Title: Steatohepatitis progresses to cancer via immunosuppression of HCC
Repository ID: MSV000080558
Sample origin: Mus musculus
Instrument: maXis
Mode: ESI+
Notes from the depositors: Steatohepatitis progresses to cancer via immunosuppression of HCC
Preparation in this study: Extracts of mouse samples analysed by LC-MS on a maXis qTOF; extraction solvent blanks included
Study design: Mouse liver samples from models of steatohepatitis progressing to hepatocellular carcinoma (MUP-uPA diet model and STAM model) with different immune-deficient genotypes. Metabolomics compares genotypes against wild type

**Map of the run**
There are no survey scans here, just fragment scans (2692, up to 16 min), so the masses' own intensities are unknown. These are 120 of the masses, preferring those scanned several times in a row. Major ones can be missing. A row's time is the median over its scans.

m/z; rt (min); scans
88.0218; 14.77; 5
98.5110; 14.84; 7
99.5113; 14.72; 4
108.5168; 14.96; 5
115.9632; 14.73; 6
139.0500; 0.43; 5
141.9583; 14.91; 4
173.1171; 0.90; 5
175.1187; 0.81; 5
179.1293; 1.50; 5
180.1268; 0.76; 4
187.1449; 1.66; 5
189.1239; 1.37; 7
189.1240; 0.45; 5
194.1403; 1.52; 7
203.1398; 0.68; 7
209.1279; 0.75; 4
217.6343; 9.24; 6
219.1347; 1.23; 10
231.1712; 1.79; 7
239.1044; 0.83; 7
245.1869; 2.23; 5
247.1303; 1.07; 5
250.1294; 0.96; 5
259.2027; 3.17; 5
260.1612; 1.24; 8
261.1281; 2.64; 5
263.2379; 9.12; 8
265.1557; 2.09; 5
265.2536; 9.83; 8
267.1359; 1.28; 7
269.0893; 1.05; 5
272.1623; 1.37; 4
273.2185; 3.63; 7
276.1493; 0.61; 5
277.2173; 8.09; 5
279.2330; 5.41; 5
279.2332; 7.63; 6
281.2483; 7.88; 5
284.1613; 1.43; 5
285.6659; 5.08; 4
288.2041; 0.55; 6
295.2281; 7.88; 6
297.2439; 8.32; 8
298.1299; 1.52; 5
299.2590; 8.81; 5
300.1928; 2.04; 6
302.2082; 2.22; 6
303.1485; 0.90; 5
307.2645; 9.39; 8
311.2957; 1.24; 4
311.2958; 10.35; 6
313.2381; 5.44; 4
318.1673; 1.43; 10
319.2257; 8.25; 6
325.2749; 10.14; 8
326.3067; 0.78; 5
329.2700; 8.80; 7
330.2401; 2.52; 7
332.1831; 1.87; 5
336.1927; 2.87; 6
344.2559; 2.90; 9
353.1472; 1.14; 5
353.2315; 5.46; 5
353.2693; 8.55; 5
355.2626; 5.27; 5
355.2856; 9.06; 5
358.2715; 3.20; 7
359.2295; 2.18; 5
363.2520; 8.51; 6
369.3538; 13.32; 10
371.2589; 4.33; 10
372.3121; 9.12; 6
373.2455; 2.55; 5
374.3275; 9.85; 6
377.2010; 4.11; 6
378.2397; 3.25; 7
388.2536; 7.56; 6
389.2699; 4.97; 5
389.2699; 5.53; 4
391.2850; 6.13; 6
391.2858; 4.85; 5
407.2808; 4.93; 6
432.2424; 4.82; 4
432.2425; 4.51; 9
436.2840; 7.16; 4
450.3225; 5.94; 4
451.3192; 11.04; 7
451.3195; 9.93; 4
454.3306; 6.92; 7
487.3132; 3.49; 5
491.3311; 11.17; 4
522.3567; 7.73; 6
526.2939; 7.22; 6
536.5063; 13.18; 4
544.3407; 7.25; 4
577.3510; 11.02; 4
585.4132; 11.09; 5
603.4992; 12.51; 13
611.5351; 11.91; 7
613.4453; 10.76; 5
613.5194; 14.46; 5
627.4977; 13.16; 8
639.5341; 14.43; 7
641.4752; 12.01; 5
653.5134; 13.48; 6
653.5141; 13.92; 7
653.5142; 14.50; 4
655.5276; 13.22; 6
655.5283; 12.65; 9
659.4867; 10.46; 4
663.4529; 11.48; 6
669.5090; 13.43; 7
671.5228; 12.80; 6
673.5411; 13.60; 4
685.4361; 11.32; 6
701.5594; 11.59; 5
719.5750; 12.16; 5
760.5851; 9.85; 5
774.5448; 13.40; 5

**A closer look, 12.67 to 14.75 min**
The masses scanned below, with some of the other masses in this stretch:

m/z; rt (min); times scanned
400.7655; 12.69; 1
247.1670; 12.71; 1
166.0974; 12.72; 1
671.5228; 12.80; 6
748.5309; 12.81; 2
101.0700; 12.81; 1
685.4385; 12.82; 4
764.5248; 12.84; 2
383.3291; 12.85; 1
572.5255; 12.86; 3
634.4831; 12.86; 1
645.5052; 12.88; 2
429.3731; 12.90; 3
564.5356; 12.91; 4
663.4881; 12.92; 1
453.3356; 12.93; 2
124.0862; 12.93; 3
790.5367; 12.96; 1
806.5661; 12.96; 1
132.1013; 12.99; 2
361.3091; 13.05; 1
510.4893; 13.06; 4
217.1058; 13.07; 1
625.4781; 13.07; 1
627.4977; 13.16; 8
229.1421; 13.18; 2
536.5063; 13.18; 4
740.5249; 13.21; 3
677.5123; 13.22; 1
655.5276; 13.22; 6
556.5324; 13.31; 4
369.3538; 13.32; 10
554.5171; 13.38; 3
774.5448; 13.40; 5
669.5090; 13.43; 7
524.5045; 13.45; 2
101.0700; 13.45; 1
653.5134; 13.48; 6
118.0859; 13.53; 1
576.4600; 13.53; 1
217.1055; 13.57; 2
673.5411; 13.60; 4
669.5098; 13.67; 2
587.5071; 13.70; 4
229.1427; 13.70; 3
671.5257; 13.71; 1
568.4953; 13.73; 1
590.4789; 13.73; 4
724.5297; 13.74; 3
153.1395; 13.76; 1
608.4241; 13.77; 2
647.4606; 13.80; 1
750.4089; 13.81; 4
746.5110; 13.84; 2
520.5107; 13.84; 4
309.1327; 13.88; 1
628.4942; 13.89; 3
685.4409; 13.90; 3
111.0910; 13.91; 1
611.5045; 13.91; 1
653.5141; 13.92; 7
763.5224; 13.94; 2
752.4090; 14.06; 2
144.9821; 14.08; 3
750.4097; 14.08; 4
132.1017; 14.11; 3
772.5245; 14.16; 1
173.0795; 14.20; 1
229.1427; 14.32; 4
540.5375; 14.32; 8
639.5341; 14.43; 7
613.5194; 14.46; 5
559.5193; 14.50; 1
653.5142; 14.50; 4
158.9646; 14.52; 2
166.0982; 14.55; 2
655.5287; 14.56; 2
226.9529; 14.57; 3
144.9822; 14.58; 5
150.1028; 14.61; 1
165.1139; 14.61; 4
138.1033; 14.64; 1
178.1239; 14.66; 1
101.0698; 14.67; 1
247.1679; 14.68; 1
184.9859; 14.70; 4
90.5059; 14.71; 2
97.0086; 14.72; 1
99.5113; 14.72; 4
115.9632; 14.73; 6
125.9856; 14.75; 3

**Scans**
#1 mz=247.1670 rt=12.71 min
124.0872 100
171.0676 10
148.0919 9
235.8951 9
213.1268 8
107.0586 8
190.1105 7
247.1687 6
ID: Ion formula probably C12H19N6+. A better scan would help confirm this.
Annotated peaks:
- 247.1687 C12H19N6+ precursor
- 124.0872 C6H10N3+

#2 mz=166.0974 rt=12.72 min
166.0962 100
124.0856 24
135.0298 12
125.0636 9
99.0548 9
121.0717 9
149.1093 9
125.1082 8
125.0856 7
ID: Ion formula probably C8H12N3O+. A better scan would help confirm this.

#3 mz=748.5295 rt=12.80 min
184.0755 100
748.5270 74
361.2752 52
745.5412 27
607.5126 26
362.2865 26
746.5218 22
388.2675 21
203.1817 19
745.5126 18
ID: Ion formula C43H75NO7P+; adduct and structure open.

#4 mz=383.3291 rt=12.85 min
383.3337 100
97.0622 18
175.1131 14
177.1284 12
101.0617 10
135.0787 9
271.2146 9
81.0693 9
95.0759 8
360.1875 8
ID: Fragments with one fitting formula: 81.0693 C6H9+.

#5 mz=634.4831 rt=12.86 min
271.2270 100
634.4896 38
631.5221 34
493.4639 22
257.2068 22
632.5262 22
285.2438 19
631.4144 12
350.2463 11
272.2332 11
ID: Probably PE O-29:1, C34H68NO7P, as [M+H]+.
Annotated peaks:
- 493.4639 C32H61O3+
- 350.2463 C17H37NO4P+
- 271.2270 C16H31O3+

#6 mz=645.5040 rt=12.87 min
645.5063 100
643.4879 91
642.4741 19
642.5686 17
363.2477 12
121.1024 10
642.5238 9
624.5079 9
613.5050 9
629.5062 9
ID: Unassigned.

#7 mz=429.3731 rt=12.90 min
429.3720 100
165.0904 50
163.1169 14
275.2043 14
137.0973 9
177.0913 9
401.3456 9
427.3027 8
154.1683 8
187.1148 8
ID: Ion formula C29H49O2+; adduct and structure open.

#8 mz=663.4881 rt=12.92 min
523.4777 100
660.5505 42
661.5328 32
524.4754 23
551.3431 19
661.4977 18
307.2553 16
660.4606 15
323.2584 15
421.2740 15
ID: Ion formula probably C36H68N2NaO7+. This ion alone may not settle the call.

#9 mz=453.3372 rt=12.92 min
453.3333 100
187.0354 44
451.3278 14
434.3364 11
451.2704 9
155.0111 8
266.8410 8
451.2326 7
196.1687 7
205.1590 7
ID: Ion formula probably C30H45O3+. A better scan would help confirm this.

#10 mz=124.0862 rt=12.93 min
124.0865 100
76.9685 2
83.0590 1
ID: Ion formula C6H10N3+; adduct and structure open. A better scan would help confirm this.

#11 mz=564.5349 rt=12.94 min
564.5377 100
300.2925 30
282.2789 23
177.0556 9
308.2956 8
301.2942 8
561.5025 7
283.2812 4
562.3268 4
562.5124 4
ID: Ion formula C36H70NO3+; adduct and structure open.

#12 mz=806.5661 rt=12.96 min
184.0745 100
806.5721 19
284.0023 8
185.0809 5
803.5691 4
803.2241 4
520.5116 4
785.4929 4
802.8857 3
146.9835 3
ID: C46H81NO8P+; most likely C46H80NO8P as [M+H]+. No structure assigned. Likely class: Glycerophospholipids.
Annotated peaks:
- 806.5721 C46H81NO8P+ precursor
- 185.0809 C9H13O4+

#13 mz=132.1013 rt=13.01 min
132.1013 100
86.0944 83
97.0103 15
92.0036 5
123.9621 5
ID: Ion formula probably C6H14NO2+.

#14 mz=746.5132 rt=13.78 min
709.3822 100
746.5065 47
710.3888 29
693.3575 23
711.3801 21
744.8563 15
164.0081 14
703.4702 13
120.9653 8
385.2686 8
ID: Ion formula probably C41H74NNaO7P+. A better scan would help confirm this. Some main peaks are unassigned, so the spectrum may be mixed.

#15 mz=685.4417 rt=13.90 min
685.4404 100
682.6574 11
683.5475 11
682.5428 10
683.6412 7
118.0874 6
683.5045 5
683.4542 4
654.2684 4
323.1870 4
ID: Unassigned.

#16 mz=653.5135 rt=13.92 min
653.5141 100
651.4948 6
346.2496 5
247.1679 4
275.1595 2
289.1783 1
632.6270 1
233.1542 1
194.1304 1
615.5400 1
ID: Ion formula probably C40H70NaO5+. This ion alone may not settle the call.
Annotated peaks:
- 653.5141 C40H70NaO5+ precursor
- 346.2496 C22H34O3+•
- 275.1595 C15H24NaO3+
- 233.1542 C15H21O2+
- 194.1304 C12H18O2+•

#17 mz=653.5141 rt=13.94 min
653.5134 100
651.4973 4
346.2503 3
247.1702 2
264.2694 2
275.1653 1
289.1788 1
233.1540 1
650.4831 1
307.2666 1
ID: Ion formula probably C40H70NaO5+. This ion alone may not settle the call.

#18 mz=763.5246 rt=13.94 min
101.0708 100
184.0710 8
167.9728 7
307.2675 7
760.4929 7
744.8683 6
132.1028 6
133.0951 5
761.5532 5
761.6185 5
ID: A weak lead: PS 33:2, C39H72NO10P, [M+NH4]+.
Annotated peaks:
- 101.0708 C4H9N2O+

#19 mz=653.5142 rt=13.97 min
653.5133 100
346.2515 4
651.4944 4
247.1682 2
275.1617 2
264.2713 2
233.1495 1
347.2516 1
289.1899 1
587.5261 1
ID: Ion formula probably C40H70NaO5+. This ion alone may not settle the call.

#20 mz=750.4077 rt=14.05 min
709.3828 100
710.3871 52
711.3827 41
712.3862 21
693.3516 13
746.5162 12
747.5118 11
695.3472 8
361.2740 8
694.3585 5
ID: Ranked ion formulas (unconfirmed): C39H60NO13+, score 0.13.

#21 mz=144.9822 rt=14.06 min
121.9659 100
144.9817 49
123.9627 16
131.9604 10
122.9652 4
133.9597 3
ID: Likely inorganic or metal-containing ion.

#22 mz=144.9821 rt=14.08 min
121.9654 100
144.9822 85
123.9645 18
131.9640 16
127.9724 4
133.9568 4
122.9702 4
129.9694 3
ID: Likely inorganic or metal-containing ion.

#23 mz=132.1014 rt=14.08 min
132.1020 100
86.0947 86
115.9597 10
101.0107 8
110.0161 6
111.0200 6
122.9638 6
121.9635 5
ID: Ion formula probably C6H14NO2+. A better scan would help confirm this.

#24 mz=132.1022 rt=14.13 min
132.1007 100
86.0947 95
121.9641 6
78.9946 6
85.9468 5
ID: Ion formula C6H14NO2+; adduct and structure open. A better scan would help confirm this.

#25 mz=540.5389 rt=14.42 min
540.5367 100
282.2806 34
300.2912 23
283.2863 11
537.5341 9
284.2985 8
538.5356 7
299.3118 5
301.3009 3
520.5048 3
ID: Ion formula probably C34H70NO3+.

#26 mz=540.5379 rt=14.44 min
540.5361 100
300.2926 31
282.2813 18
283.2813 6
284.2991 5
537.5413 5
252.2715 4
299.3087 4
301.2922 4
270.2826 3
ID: Ion formula probably C34H70NO3+. A better scan would help confirm this.

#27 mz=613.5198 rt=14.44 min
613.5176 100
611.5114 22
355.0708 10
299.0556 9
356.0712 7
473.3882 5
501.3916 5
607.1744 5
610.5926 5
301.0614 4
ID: Ion formula probably C40H69O4+. A better scan would help confirm this.

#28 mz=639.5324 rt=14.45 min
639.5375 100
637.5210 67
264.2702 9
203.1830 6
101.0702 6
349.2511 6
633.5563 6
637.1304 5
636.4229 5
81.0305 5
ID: Fragments with one fitting formula: 101.0702 C4H9N2O+.

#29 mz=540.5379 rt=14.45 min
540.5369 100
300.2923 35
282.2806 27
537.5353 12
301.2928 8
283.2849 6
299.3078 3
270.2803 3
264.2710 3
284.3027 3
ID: Ion formula probably C34H70NO3+. A better scan would help confirm this.

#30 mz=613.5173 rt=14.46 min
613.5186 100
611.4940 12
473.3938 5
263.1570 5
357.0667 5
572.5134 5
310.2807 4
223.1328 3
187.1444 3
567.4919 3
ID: Ion formula probably C40H69O4+. A better scan would help confirm this.

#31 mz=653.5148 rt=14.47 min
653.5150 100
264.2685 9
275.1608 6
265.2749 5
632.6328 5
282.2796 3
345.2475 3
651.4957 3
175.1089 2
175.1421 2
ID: Ion formula probably C40H70NaO5+. This ion alone may not settle the call.

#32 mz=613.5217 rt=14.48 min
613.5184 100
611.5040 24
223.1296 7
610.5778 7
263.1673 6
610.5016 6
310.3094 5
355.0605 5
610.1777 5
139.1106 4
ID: Ion formula probably C40H69O4+. A better scan would help confirm this.

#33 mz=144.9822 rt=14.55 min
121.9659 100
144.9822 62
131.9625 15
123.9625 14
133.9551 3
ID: Likely inorganic or metal-containing ion.

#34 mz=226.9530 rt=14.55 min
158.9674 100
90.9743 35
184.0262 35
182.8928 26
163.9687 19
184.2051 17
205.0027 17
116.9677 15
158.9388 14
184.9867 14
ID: Likely salt cluster ion. A better scan would help confirm this.

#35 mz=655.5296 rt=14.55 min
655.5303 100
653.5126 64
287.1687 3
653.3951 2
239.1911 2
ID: Ion formula probably C40H72NaO5+. A better scan would help confirm this.

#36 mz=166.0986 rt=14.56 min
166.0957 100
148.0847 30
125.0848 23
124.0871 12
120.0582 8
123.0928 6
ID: Ion formula probably C8H12N3O+. A better scan would help confirm this.

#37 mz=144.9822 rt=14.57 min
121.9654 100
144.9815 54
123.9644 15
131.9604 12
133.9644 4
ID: Likely inorganic or metal-containing ion.

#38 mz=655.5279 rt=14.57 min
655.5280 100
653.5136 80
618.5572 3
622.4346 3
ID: Ion formula probably C40H72NaO5+. A better scan would help confirm this.

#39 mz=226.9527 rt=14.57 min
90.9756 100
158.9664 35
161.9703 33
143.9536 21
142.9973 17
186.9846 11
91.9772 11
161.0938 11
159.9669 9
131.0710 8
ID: Likely salt cluster ion.

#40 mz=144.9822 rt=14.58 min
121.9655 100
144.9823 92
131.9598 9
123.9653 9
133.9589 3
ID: Likely inorganic or metal-containing ion.

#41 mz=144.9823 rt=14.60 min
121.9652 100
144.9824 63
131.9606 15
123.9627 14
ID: Likely inorganic or metal-containing ion.

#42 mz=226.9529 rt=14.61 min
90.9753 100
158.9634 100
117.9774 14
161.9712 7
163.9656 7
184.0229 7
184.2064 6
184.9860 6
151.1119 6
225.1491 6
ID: Likely salt cluster ion.

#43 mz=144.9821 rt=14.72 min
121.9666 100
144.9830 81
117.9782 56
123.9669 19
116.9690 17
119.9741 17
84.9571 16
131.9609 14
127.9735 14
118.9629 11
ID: Likely inorganic or metal-containing ion.

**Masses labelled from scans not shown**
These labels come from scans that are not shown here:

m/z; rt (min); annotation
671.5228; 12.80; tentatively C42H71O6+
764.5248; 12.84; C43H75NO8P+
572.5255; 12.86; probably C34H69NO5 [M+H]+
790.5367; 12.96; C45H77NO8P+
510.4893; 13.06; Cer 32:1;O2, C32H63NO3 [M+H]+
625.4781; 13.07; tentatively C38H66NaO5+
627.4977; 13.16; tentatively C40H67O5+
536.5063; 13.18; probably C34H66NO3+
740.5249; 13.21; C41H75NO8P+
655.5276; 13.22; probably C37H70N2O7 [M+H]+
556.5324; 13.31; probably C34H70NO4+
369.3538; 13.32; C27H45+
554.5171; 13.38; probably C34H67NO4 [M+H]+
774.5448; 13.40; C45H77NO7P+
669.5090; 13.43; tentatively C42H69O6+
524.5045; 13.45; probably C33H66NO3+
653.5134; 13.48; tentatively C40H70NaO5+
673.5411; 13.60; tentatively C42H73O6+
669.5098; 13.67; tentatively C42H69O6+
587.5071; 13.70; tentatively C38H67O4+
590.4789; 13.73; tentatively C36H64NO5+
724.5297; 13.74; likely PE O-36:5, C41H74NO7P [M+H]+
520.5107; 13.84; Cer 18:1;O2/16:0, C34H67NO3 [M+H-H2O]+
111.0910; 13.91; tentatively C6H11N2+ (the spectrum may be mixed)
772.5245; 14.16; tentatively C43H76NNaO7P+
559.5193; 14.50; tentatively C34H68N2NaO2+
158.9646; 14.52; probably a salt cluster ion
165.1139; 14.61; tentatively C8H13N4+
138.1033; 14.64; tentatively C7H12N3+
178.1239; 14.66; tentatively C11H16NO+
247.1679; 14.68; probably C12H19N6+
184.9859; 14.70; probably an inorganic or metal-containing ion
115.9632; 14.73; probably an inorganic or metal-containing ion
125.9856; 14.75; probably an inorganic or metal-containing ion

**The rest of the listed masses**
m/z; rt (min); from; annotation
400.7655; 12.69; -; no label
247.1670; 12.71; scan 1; tentatively C12H19N6+
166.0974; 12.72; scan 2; tentatively C8H12N3O+
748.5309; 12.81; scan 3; probably C43H75NO7P+
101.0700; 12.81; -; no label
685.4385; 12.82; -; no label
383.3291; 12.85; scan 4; no label
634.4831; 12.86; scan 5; likely PE O-29:1, C34H68NO7P [M+H]+
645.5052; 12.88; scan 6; no label
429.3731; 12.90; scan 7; probably C29H49O2+
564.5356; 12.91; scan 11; probably C36H70NO3+
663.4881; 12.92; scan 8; tentatively C36H68N2NaO7+
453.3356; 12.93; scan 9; tentatively C30H45O3+
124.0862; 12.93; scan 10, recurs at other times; probably C6H10N3+ (perhaps background, or a peak's tail)
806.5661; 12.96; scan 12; probably C46H80NO8P [M+H]+
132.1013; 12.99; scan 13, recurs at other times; tentatively C6H14NO2+ (perhaps background, or a peak's tail)
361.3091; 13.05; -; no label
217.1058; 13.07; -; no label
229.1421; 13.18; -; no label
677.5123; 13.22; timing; probably [M+Na]+ of the molecule that gives 655.5276 (C37H70N2O7)
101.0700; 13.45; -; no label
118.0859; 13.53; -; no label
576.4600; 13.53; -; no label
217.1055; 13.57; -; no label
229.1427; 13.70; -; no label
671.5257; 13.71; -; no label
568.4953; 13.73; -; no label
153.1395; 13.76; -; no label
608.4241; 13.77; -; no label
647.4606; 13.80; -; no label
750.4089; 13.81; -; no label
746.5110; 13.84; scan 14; tentatively C41H74NNaO7P+ (the spectrum may be mixed)
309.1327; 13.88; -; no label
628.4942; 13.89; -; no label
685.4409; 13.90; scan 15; no label
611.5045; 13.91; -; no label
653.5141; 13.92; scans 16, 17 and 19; tentatively C40H70NaO5+
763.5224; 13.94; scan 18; tentatively PS 33:2, C39H72NO10P [M+NH4]+
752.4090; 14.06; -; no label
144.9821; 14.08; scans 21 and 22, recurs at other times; probably an inorganic or metal-containing ion (perhaps background, or a peak's tail)
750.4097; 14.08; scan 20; no label
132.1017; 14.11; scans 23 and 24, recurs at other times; tentatively C6H14NO2+ (perhaps background, or a peak's tail)
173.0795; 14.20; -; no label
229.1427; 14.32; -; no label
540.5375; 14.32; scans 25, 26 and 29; tentatively C34H70NO3+
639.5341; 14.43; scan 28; no label
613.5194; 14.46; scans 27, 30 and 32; tentatively C40H69O4+
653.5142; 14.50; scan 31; tentatively C40H70NaO5+
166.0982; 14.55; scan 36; tentatively C8H12N3O+
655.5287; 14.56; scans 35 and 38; tentatively C40H72NaO5+
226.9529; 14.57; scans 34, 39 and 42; probably a salt cluster ion
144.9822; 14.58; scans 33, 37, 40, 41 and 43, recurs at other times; probably an inorganic or metal-containing ion (perhaps background, or a peak's tail)
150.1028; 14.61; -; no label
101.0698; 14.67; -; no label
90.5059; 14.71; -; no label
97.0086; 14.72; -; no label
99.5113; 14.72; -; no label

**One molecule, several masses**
- At 13.22 min, 2 masses probably come from one molecule, C37H70N2O7: 655.5276 [M+H]+ and 677.5123 [M+Na]+.